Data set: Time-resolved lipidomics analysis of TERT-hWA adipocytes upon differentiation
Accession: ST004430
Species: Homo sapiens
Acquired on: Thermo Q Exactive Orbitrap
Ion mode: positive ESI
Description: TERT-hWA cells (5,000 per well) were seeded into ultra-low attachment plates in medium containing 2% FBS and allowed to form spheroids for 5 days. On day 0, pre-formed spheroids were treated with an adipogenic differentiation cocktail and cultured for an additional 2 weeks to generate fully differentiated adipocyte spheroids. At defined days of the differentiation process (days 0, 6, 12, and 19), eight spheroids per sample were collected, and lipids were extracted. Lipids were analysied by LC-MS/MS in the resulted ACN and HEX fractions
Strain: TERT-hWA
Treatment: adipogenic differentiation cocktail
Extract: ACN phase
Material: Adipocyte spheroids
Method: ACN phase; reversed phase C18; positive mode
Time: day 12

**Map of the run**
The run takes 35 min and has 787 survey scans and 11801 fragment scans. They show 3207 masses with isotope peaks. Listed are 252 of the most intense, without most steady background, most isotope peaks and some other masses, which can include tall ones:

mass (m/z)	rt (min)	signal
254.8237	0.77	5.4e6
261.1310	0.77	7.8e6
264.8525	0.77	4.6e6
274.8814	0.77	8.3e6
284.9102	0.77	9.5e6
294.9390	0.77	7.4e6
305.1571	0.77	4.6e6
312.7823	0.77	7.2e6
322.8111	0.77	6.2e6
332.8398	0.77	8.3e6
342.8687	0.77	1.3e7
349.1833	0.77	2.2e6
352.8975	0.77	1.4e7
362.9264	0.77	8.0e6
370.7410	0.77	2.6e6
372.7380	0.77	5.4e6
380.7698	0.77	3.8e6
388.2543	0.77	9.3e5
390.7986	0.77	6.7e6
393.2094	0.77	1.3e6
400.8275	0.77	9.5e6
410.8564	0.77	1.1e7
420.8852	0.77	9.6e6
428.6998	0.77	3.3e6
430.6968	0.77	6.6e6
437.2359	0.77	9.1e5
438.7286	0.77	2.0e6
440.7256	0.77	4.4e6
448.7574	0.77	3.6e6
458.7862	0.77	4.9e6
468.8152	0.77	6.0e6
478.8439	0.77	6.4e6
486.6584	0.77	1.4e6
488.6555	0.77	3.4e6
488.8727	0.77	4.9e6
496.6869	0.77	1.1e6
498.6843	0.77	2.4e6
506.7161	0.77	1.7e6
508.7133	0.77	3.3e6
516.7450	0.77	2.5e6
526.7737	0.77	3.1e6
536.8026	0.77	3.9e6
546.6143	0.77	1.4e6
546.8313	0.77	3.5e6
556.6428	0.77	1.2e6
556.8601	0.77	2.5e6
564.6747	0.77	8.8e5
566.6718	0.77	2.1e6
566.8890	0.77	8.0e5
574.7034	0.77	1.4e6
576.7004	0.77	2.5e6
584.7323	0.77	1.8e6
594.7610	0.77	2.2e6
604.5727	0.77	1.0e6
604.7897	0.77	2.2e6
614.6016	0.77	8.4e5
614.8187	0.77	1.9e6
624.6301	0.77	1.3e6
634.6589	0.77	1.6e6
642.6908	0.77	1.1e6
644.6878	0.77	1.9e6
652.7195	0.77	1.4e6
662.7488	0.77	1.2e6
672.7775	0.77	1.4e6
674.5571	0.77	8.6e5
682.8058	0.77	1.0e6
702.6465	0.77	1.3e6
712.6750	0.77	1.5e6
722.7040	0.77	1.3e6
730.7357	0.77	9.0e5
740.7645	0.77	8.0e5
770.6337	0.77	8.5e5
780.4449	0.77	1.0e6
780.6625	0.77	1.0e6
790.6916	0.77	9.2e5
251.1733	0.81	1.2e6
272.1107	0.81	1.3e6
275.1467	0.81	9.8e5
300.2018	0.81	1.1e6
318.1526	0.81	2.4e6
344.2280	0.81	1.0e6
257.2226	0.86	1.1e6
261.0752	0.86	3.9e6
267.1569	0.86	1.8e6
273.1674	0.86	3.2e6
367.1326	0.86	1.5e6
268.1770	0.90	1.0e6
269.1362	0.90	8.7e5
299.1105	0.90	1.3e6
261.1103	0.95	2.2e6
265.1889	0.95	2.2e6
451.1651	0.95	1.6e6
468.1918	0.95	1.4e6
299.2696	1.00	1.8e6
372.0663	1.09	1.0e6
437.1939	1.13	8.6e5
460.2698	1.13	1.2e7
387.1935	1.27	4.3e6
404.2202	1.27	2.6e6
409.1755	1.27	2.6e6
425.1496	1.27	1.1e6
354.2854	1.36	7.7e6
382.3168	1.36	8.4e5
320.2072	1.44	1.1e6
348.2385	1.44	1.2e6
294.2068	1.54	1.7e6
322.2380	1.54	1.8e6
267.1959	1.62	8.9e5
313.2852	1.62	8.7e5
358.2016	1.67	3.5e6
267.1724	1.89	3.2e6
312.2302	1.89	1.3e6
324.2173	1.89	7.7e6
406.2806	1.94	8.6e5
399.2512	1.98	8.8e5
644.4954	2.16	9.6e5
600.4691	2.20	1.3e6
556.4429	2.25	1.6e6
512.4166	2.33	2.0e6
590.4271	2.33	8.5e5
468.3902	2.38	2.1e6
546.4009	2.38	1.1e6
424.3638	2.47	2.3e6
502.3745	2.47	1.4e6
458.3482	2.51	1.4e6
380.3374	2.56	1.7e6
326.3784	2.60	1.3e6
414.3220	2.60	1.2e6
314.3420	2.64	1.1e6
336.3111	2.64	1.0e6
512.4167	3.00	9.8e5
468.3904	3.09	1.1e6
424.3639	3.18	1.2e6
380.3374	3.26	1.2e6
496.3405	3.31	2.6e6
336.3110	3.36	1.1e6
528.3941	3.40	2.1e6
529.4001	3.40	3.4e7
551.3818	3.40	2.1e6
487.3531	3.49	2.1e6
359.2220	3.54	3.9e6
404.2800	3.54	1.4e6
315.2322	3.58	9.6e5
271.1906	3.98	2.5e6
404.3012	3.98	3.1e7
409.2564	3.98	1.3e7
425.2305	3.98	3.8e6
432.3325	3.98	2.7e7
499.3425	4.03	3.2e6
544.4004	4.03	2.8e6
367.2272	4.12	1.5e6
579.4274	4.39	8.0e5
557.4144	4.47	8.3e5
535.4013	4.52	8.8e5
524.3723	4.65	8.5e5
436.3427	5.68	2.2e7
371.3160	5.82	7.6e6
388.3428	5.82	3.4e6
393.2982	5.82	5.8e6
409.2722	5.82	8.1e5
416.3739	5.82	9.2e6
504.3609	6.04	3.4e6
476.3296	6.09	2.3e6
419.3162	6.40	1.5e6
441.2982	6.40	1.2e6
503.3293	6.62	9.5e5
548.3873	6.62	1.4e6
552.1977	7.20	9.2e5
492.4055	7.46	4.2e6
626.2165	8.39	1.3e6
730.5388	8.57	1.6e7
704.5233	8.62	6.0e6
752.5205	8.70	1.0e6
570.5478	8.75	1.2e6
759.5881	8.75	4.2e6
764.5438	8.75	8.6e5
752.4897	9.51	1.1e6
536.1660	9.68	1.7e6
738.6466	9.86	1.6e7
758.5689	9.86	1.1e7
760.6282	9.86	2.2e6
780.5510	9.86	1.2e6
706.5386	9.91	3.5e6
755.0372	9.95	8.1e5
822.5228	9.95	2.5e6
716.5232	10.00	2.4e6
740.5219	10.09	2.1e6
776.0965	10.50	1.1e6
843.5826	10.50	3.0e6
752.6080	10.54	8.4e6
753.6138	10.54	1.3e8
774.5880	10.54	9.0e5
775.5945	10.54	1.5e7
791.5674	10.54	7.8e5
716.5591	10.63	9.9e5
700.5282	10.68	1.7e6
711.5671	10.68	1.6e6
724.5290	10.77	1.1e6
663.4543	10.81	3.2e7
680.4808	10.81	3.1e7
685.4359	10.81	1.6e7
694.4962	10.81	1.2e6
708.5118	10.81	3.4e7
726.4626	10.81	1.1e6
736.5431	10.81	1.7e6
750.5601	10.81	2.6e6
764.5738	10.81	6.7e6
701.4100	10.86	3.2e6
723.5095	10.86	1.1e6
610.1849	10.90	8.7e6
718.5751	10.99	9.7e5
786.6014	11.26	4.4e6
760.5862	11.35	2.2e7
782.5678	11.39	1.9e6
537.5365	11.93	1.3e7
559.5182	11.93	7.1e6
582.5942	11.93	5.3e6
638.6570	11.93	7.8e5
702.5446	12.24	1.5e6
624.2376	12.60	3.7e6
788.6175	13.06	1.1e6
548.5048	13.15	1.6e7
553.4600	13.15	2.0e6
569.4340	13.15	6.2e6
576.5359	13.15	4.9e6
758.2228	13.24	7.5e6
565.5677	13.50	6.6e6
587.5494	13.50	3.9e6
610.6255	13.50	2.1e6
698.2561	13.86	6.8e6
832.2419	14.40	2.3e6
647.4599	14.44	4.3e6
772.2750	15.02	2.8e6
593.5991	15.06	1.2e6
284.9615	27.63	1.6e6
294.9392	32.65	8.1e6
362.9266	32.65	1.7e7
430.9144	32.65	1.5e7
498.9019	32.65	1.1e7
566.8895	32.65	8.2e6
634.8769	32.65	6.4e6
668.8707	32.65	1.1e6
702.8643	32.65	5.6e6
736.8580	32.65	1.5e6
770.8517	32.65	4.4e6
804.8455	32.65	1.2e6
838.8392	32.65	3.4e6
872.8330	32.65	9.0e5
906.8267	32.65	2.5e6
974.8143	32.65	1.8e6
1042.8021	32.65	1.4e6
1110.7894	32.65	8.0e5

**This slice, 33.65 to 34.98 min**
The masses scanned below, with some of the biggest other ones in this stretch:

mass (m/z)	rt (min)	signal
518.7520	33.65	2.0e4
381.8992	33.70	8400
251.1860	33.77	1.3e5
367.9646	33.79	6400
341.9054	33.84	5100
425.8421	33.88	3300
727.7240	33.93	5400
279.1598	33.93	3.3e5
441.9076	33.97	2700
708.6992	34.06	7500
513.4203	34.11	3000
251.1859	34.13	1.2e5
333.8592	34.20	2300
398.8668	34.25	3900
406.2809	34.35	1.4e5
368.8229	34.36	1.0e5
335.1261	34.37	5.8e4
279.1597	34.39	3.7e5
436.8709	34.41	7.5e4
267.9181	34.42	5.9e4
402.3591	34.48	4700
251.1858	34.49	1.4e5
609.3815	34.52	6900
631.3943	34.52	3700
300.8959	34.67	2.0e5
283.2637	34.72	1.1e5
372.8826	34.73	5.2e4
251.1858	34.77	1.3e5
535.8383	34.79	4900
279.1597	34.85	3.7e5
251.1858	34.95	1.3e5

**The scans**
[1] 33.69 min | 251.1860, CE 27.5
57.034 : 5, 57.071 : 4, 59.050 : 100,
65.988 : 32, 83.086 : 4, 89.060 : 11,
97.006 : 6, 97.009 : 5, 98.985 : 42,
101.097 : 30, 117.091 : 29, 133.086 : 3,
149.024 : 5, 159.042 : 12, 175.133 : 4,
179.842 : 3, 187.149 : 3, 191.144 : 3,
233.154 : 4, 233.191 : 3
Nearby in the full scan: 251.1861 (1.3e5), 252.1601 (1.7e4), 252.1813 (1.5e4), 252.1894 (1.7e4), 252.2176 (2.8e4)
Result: C12H27O5+; most likely C12H26O5 as [M+H]+. No structure assigned.
Structure candidates for C12H26O5 [M+H]+, most likely first: Tetrapropylene glycol, CC(O)COC(C)COC(C)COC(C)CO (0.31) | 1-[2-[2-(2-hydroxypropoxy)propoxy]propoxy]propan-2-ol, CC(O)COCC(C)OCC(C)OCC(C)O (0.06) | 3-[3-[3-(3-hydroxypropoxy)propoxy]propoxy]propan-1-ol, OCCCOCCCOCCCOCCCO (0.05) | CC(O)COC(C)COCC(C)OCC(C)O (0.03) | not listed (0.55)
Peak assignments: 117.091 C6H13O2+ (C6H14O3 lost) | 101.097 C6H13O+ (C6H14O4 lost) | 89.060 C4H9O2+ (C8H18O3 lost) | 83.086 C6H11+ | 59.050 C3H7O+ (C9H20O4 lost) | 57.034 C3H5O+

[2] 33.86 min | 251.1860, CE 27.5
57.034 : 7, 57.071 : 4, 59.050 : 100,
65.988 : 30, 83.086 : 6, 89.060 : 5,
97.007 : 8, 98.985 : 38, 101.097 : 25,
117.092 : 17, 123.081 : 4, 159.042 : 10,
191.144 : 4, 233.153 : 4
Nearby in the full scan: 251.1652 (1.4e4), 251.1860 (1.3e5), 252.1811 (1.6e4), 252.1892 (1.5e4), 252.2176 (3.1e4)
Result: C12H27O5+; most likely C12H26O5 as [M+H]+. No structure assigned.
Structure candidates for C12H26O5 [M+H]+, most likely first: Tetrapropylene glycol, CC(O)COC(C)COC(C)COC(C)CO (0.31) | 1-[2-[2-(2-hydroxypropoxy)propoxy]propoxy]propan-2-ol, CC(O)COCC(C)OCC(C)OCC(C)O (0.06) | 3-[3-[3-(3-hydroxypropoxy)propoxy]propoxy]propan-1-ol, OCCCOCCCOCCCOCCCO (0.05) | CC(O)COC(C)COCC(C)OCC(C)O (0.03) | not listed (0.55)
Peak assignments: 123.081 C8H11O+ | 117.092 C6H13O2+ (C6H14O3 lost) | 101.097 C6H13O+ (C6H14O4 lost) | 89.060 C4H9O2+ (C8H18O3 lost) | 83.086 C6H11+ | 59.050 C3H7O+ (C9H20O4 lost) | 57.071 C4H9+ (C8H18O5 lost) | 57.034 C3H5O+

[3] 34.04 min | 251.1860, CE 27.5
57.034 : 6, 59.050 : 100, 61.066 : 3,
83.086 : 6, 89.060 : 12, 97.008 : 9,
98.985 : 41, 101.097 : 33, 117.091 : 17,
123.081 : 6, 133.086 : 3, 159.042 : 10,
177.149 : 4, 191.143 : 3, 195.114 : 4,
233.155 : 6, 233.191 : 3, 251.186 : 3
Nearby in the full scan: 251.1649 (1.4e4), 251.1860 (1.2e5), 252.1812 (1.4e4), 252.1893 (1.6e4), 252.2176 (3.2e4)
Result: C12H27O5+; most likely C12H26O5 as [M+H]+. No structure assigned.
Structure candidates for C12H26O5 [M+H]+, most likely first: Tetrapropylene glycol, CC(O)COC(C)COC(C)COC(C)CO (0.31) | 1-[2-[2-(2-hydroxypropoxy)propoxy]propoxy]propan-2-ol, CC(O)COCC(C)OCC(C)OCC(C)O (0.06) | 3-[3-[3-(3-hydroxypropoxy)propoxy]propoxy]propan-1-ol, OCCCOCCCOCCCOCCCO (0.05) | CC(O)COC(C)COCC(C)OCC(C)O (0.03) | not listed (0.55)
Peak assignments: 251.186 C12H27O5+ (precursor) | 123.081 C8H11O+ | 117.091 C6H13O2+ (C6H14O3 lost) | 101.097 C6H13O+ (C6H14O4 lost) | 89.060 C4H9O2+ (C8H18O3 lost) | 83.086 C6H11+ | 59.050 C3H7O+ (C9H20O4 lost) | 57.034 C3H5O+

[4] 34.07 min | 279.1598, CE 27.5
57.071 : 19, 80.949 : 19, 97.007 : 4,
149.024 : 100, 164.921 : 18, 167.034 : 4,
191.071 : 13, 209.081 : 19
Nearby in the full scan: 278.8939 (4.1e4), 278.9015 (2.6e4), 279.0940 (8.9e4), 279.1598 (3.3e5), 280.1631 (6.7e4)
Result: C16H23O4+; most likely C16H22O4 as [M+H]+. No structure assigned. Likely class: Benzene and substituted derivatives.
Structure candidates for C16H22O4 [M+H]+, most likely first: 2-O-pentan-2-yl 1-O-propyl benzene-1,2-dicarboxylate, CCCOC(=O)c1ccccc1C(=O)OC(C)CCC (0.05) | Dibutyl phthalate, CCCCOC(=O)c1ccccc1C(=O)OCCCC (0.04) | Diisobutyl phthalate, CC(C)COC(=O)c1ccccc1C(=O)OCC(C)C (0.03) | not listed (0.88)
Peak assignments: 209.081 C11H13O4+ (C5H10 lost) | 191.071 C11H11O3+ (C5H12O lost) | 149.024 C8H5O3+ (C8H18O lost) | 57.071 C4H9+

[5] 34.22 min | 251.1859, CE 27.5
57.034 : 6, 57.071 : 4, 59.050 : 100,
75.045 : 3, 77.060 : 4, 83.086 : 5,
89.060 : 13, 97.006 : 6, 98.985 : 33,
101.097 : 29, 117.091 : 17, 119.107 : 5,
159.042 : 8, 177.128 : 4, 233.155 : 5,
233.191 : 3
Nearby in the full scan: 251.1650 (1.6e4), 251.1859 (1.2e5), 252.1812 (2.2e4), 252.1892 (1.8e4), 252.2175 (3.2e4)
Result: C12H27O5+; most likely C12H26O5 as [M+H]+. No structure assigned.
Structure candidates for C12H26O5 [M+H]+, most likely first: Tetrapropylene glycol, CC(O)COC(C)COC(C)COC(C)CO (0.31) | 1-[2-[2-(2-hydroxypropoxy)propoxy]propoxy]propan-2-ol, CC(O)COCC(C)OCC(C)OCC(C)O (0.06) | 3-[3-[3-(3-hydroxypropoxy)propoxy]propoxy]propan-1-ol, OCCCOCCCOCCCOCCCO (0.05) | CC(O)COC(C)COCC(C)OCC(C)O (0.03) | not listed (0.55)
Peak assignments: 119.107 C6H15O2+ (C6H12O3 lost) | 117.091 C6H13O2+ (C6H14O3 lost) | 101.097 C6H13O+ (C6H14O4 lost) | 89.060 C4H9O2+ (C8H18O3 lost) | 83.086 C6H11+ | 77.060 C3H9O2+ (C9H18O3 lost) | 59.050 C3H7O+ (C9H20O4 lost) | 57.071 C4H9+ (C8H18O5 lost) | 57.034 C3H5O+

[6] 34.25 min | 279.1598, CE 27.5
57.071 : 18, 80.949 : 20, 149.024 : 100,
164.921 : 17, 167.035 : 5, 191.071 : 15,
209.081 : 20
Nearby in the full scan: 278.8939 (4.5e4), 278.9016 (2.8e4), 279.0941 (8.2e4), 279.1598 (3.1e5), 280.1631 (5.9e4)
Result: C16H23O4+; most likely C16H22O4 as [M+H]+. No structure assigned. Likely class: Benzene and substituted derivatives.
Structure candidates for C16H22O4 [M+H]+, most likely first: 2-O-pentan-2-yl 1-O-propyl benzene-1,2-dicarboxylate, CCCOC(=O)c1ccccc1C(=O)OC(C)CCC (0.05) | Dibutyl phthalate, CCCCOC(=O)c1ccccc1C(=O)OCCCC (0.04) | Diisobutyl phthalate, CC(C)COC(=O)c1ccccc1C(=O)OCC(C)C (0.03) | not listed (0.88)
Peak assignments: 209.081 C11H13O4+ (C5H10 lost) | 191.071 C11H11O3+ (C5H12O lost) | 167.035 C8H7O4+ (C8H16 lost) | 149.024 C8H5O3+ (C8H18O lost) | 57.071 C4H9+

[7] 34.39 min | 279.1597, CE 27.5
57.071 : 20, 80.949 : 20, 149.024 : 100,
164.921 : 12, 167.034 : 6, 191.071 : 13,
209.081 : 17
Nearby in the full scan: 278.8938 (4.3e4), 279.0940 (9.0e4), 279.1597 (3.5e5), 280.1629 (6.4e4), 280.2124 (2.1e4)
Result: C16H23O4+; most likely C16H22O4 as [M+H]+. No structure assigned.
Structure candidates for C16H22O4 [M+H]+, most likely first: 2-O-pentan-2-yl 1-O-propyl benzene-1,2-dicarboxylate, CCCOC(=O)c1ccccc1C(=O)OC(C)CCC (0.05) | Dibutyl phthalate, CCCCOC(=O)c1ccccc1C(=O)OCCCC (0.04) | Diisobutyl phthalate, CC(C)COC(=O)c1ccccc1C(=O)OCC(C)C (0.03) | not listed (0.88)
Peak assignments: 209.081 C11H13O4+ (C5H10 lost) | 191.071 C11H11O3+ (C5H12O lost) | 167.034 C8H7O4+ (C8H16 lost) | 149.024 C8H5O3+ (C8H18O lost) | 57.071 C4H9+

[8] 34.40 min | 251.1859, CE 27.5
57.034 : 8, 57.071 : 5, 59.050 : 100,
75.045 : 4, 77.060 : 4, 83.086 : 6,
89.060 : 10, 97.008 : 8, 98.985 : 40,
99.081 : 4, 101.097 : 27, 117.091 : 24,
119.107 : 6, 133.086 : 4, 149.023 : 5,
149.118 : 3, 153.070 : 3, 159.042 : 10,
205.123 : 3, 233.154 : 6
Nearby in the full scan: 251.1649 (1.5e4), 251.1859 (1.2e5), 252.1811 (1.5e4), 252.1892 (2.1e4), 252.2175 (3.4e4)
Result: C12H27O5+; most likely C12H26O5 as [M+H]+. No structure assigned.
Structure candidates for C12H26O5 [M+H]+, most likely first: Tetrapropylene glycol, CC(O)COC(C)COC(C)COC(C)CO (0.31) | 1-[2-[2-(2-hydroxypropoxy)propoxy]propoxy]propan-2-ol, CC(O)COCC(C)OCC(C)OCC(C)O (0.06) | 3-[3-[3-(3-hydroxypropoxy)propoxy]propoxy]propan-1-ol, OCCCOCCCOCCCOCCCO (0.05) | CC(O)COC(C)COCC(C)OCC(C)O (0.03) | not listed (0.55)
Peak assignments: 133.086 C6H13O3+ (C6H14O2 lost) | 119.107 C6H15O2+ (C6H12O3 lost) | 117.091 C6H13O2+ (C6H14O3 lost) | 101.097 C6H13O+ (C6H14O4 lost) | 89.060 C4H9O2+ (C8H18O3 lost) | 83.086 C6H11+ | 77.060 C3H9O2+ (C9H18O3 lost) | 59.050 C3H7O+ (C9H20O4 lost) | 57.071 C4H9+ (C8H18O5 lost) | 57.034 C3H5O+

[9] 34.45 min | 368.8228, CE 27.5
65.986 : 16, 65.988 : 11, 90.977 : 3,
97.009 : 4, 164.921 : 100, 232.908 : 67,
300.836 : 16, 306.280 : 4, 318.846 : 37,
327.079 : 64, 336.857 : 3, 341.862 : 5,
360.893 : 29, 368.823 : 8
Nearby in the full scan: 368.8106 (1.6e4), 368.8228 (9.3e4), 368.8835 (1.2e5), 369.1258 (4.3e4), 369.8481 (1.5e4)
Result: Reads as inorganic or metal-containing ion. The spectrum may be mixed.

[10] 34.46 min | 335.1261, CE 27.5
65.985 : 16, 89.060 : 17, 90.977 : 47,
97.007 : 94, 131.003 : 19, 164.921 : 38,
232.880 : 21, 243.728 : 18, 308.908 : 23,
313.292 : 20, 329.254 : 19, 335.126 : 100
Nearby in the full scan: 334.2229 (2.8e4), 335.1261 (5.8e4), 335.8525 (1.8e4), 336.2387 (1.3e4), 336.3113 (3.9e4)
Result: The ion is C19H20NaO4+. Another ion of the same compound would help confirm this. Much of the strong signal is not assigned to this ion.

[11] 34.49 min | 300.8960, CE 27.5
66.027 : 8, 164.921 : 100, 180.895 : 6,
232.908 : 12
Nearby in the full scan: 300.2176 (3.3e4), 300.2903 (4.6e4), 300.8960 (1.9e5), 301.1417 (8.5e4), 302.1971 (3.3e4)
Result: Reads as inorganic or metal-containing ion.

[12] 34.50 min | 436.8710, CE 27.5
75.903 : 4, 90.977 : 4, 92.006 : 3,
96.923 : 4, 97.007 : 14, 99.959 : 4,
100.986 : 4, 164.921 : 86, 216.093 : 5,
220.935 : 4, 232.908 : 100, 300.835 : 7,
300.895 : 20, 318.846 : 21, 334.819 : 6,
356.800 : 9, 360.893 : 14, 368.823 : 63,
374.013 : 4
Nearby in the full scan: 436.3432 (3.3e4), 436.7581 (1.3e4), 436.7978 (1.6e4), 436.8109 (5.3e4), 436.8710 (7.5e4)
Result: Reads as inorganic or metal-containing ion. The spectrum may be mixed.

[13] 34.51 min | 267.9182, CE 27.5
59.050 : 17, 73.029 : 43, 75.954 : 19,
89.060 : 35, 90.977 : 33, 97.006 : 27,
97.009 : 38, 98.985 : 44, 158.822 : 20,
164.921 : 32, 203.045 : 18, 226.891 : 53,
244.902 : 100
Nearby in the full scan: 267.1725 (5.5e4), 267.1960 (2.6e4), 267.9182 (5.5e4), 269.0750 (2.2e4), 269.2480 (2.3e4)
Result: Reads as inorganic or metal-containing ion. The spectrum may be mixed.

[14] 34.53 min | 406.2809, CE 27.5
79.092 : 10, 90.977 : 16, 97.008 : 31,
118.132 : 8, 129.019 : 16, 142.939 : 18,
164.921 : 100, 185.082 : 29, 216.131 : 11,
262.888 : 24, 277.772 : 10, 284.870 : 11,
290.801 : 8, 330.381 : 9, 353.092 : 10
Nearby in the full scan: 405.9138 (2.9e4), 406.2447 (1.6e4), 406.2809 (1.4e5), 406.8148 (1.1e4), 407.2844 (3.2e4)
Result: Ion formula probably C20H40NO7+. The call may need more than this one scan. Much of the strong signal is not assigned to this ion.

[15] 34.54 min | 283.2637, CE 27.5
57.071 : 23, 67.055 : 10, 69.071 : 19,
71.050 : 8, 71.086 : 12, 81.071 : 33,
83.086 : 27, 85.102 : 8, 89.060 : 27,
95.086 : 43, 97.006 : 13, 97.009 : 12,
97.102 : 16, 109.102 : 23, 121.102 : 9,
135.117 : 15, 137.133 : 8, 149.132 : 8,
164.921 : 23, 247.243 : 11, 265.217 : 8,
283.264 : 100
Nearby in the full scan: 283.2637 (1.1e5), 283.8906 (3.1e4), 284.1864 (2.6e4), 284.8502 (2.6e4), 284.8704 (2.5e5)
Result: C18H35O2+; most likely C18H34O2 as [M+H]+. No structure assigned.
Peak assignments: 283.264 C18H35O2+ (precursor) | 247.243 C18H31+ (2 H2O lost) | 149.132 C11H17+ | 137.133 C10H17+ (C8H18O2 lost) | 135.117 C10H15+ | 121.102 C9H13+ | 109.102 C8H13+ (C10H22O2 lost) | 97.102 C7H13+ (C11H22O2 lost) | 95.086 C7H11+ (C11H24O2 lost) | 85.102 C6H13+ (C12H22O2 lost) | 83.086 C6H11+ | 81.071 C6H9+ | 71.086 C5H11+ | 71.050 C4H7O+ | 69.071 C5H9+ | 67.055 C5H7+ | 57.071 C4H9+

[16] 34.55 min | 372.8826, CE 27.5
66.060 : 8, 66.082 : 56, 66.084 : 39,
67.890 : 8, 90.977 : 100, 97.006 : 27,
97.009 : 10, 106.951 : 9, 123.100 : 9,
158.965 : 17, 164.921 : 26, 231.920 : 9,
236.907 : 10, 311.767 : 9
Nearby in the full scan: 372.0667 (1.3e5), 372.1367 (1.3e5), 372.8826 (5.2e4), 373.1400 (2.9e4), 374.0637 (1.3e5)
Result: Reads as inorganic or metal-containing ion. A better scan would help confirm this. The spectrum may be mixed.

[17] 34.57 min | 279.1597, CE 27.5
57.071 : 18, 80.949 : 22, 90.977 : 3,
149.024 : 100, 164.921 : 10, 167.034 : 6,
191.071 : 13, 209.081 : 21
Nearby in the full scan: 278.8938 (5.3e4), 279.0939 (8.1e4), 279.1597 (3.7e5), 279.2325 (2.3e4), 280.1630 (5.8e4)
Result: C16H23O4+; most likely C16H22O4 as [M+H]+. No structure assigned.
Structure candidates for C16H22O4 [M+H]+, most likely first: 2-O-pentan-2-yl 1-O-propyl benzene-1,2-dicarboxylate, CCCOC(=O)c1ccccc1C(=O)OC(C)CCC (0.05) | Dibutyl phthalate, CCCCOC(=O)c1ccccc1C(=O)OCCCC (0.04) | Diisobutyl phthalate, CC(C)COC(=O)c1ccccc1C(=O)OCC(C)C (0.03) | not listed (0.88)
Peak assignments: 209.081 C11H13O4+ (C5H10 lost) | 191.071 C11H11O3+ (C5H12O lost) | 167.034 C8H7O4+ (C8H16 lost) | 149.024 C8H5O3+ (C8H18O lost) | 57.071 C4H9+

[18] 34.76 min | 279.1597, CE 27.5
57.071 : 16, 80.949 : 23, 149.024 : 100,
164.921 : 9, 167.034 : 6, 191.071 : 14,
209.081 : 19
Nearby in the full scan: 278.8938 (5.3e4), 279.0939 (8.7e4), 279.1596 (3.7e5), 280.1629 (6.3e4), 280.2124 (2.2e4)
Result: C16H23O4+; most likely C16H22O4 as [M+H]+. No structure assigned.
Structure candidates for C16H22O4 [M+H]+, most likely first: 2-O-pentan-2-yl 1-O-propyl benzene-1,2-dicarboxylate, CCCOC(=O)c1ccccc1C(=O)OC(C)CCC (0.05) | Dibutyl phthalate, CCCCOC(=O)c1ccccc1C(=O)OCCCC (0.04) | Diisobutyl phthalate, CC(C)COC(=O)c1ccccc1C(=O)OCC(C)C (0.03) | not listed (0.88)
Peak assignments: 209.081 C11H13O4+ (C5H10 lost) | 191.071 C11H11O3+ (C5H12O lost) | 167.034 C8H7O4+ (C8H16 lost) | 149.024 C8H5O3+ (C8H18O lost) | 57.071 C4H9+

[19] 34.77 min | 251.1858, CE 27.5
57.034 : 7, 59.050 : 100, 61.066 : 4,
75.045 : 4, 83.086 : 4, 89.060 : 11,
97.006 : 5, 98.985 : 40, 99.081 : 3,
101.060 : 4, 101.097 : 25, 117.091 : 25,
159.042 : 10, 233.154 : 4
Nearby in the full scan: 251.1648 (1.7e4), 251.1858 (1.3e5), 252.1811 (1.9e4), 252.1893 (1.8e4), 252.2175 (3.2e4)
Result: C12H27O5+; most likely C12H26O5 as [M+H]+. No structure assigned. Likely class: Organooxygen compounds.
Structure candidates for C12H26O5 [M+H]+, most likely first: Tetrapropylene glycol, CC(O)COC(C)COC(C)COC(C)CO (0.31) | 1-[2-[2-(2-hydroxypropoxy)propoxy]propoxy]propan-2-ol, CC(O)COCC(C)OCC(C)OCC(C)O (0.06) | 3-[3-[3-(3-hydroxypropoxy)propoxy]propoxy]propan-1-ol, OCCCOCCCOCCCOCCCO (0.05) | CC(O)COC(C)COCC(C)OCC(C)O (0.03) | not listed (0.55)
Peak assignments: 117.091 C6H13O2+ (C6H14O3 lost) | 101.097 C6H13O+ (C6H14O4 lost) | 89.060 C4H9O2+ (C8H18O3 lost) | 83.086 C6H11+ | 75.045 C3H7O2+ (C9H20O3 lost) | 59.050 C3H7O+ (C9H20O4 lost) | 57.034 C3H5O+

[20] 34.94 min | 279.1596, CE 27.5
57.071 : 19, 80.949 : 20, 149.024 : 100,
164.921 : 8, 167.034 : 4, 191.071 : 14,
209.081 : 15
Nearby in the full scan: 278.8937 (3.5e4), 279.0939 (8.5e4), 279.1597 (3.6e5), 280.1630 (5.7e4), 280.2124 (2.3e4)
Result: C16H23O4+; most likely C16H22O4 as [M+H]+. No structure assigned.
Structure candidates for C16H22O4 [M+H]+, most likely first: 2-O-pentan-2-yl 1-O-propyl benzene-1,2-dicarboxylate, CCCOC(=O)c1ccccc1C(=O)OC(C)CCC (0.05) | Dibutyl phthalate, CCCCOC(=O)c1ccccc1C(=O)OCCCC (0.04) | Diisobutyl phthalate, CC(C)COC(=O)c1ccccc1C(=O)OCC(C)C (0.03) | not listed (0.88)
Peak assignments: 209.081 C11H13O4+ (C5H10 lost) | 191.071 C11H11O3+ (C5H12O lost) | 149.024 C8H5O3+ (C8H18O lost) | 57.071 C4H9+

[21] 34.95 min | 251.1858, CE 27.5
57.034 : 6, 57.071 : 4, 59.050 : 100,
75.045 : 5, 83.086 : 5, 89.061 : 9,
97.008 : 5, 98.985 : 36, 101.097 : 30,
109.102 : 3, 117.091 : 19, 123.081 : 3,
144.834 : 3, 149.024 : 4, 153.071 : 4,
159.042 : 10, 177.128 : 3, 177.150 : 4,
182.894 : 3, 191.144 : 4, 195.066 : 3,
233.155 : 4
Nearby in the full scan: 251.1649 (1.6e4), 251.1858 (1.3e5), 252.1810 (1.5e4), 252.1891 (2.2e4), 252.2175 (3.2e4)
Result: C12H27O5+; most likely C12H26O5 as [M+H]+. No structure assigned.
Structure candidates for C12H26O5 [M+H]+, most likely first: Tetrapropylene glycol, CC(O)COC(C)COC(C)COC(C)CO (0.31) | 1-[2-[2-(2-hydroxypropoxy)propoxy]propoxy]propan-2-ol, CC(O)COCC(C)OCC(C)OCC(C)O (0.06) | 3-[3-[3-(3-hydroxypropoxy)propoxy]propoxy]propan-1-ol, OCCCOCCCOCCCOCCCO (0.05) | CC(O)COC(C)COCC(C)OCC(C)O (0.03) | not listed (0.55)
Peak assignments: 117.091 C6H13O2+ (C6H14O3 lost) | 101.097 C6H13O+ (C6H14O4 lost) | 89.061 C4H9O2+ (C8H18O3 lost) | 83.086 C6H11+ | 75.045 C3H7O2+ (C9H20O3 lost) | 59.050 C3H7O+ (C9H20O4 lost) | 57.071 C4H9+ (C8H18O5 lost) | 57.034 C3H5O+

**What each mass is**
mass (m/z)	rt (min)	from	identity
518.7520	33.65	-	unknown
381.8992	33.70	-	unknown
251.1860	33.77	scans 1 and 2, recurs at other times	probably C12H26O5 [M+H]+ (perhaps background, or a peak's tail)
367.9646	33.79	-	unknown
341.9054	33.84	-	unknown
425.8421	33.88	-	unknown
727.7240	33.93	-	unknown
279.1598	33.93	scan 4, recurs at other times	probably C16H22O4 [M+H]+ (perhaps background, or a peak's tail)
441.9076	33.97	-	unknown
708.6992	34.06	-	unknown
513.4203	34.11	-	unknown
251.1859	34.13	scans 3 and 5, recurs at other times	probably C12H26O5 [M+H]+ (perhaps background, or a peak's tail)
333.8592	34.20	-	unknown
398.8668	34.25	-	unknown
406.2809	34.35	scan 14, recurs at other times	tentatively C20H40NO7+ (the spectrum may be mixed) (perhaps background, or a peak's tail)
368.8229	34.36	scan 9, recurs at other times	probably an inorganic or metal-containing ion (perhaps background, or a peak's tail)
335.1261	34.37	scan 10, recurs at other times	probably C19H20NaO4+ (the spectrum may be mixed) (perhaps background, or a peak's tail)
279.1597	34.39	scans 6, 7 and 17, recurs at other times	probably C16H22O4 [M+H]+ (perhaps background, or a peak's tail)
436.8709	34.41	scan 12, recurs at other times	probably an inorganic or metal-containing ion (perhaps background, or a peak's tail)
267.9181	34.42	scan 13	probably an inorganic or metal-containing ion
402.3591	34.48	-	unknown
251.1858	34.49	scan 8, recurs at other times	probably C12H26O5 [M+H]+ (perhaps background, or a peak's tail)
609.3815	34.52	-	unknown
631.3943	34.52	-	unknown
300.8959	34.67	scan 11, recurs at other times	probably an inorganic or metal-containing ion (perhaps background, or a peak's tail)
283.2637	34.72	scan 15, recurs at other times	probably C18H34O2 [M+H]+ (perhaps background, or a peak's tail)
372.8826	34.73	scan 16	probably an inorganic or metal-containing ion
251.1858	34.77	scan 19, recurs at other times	probably C12H26O5 [M+H]+ (perhaps background, or a peak's tail)
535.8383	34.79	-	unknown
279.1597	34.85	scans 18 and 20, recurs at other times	probably C16H22O4 [M+H]+ (perhaps background, or a peak's tail)
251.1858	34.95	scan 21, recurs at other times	probably C12H26O5 [M+H]+ (perhaps background, or a peak's tail)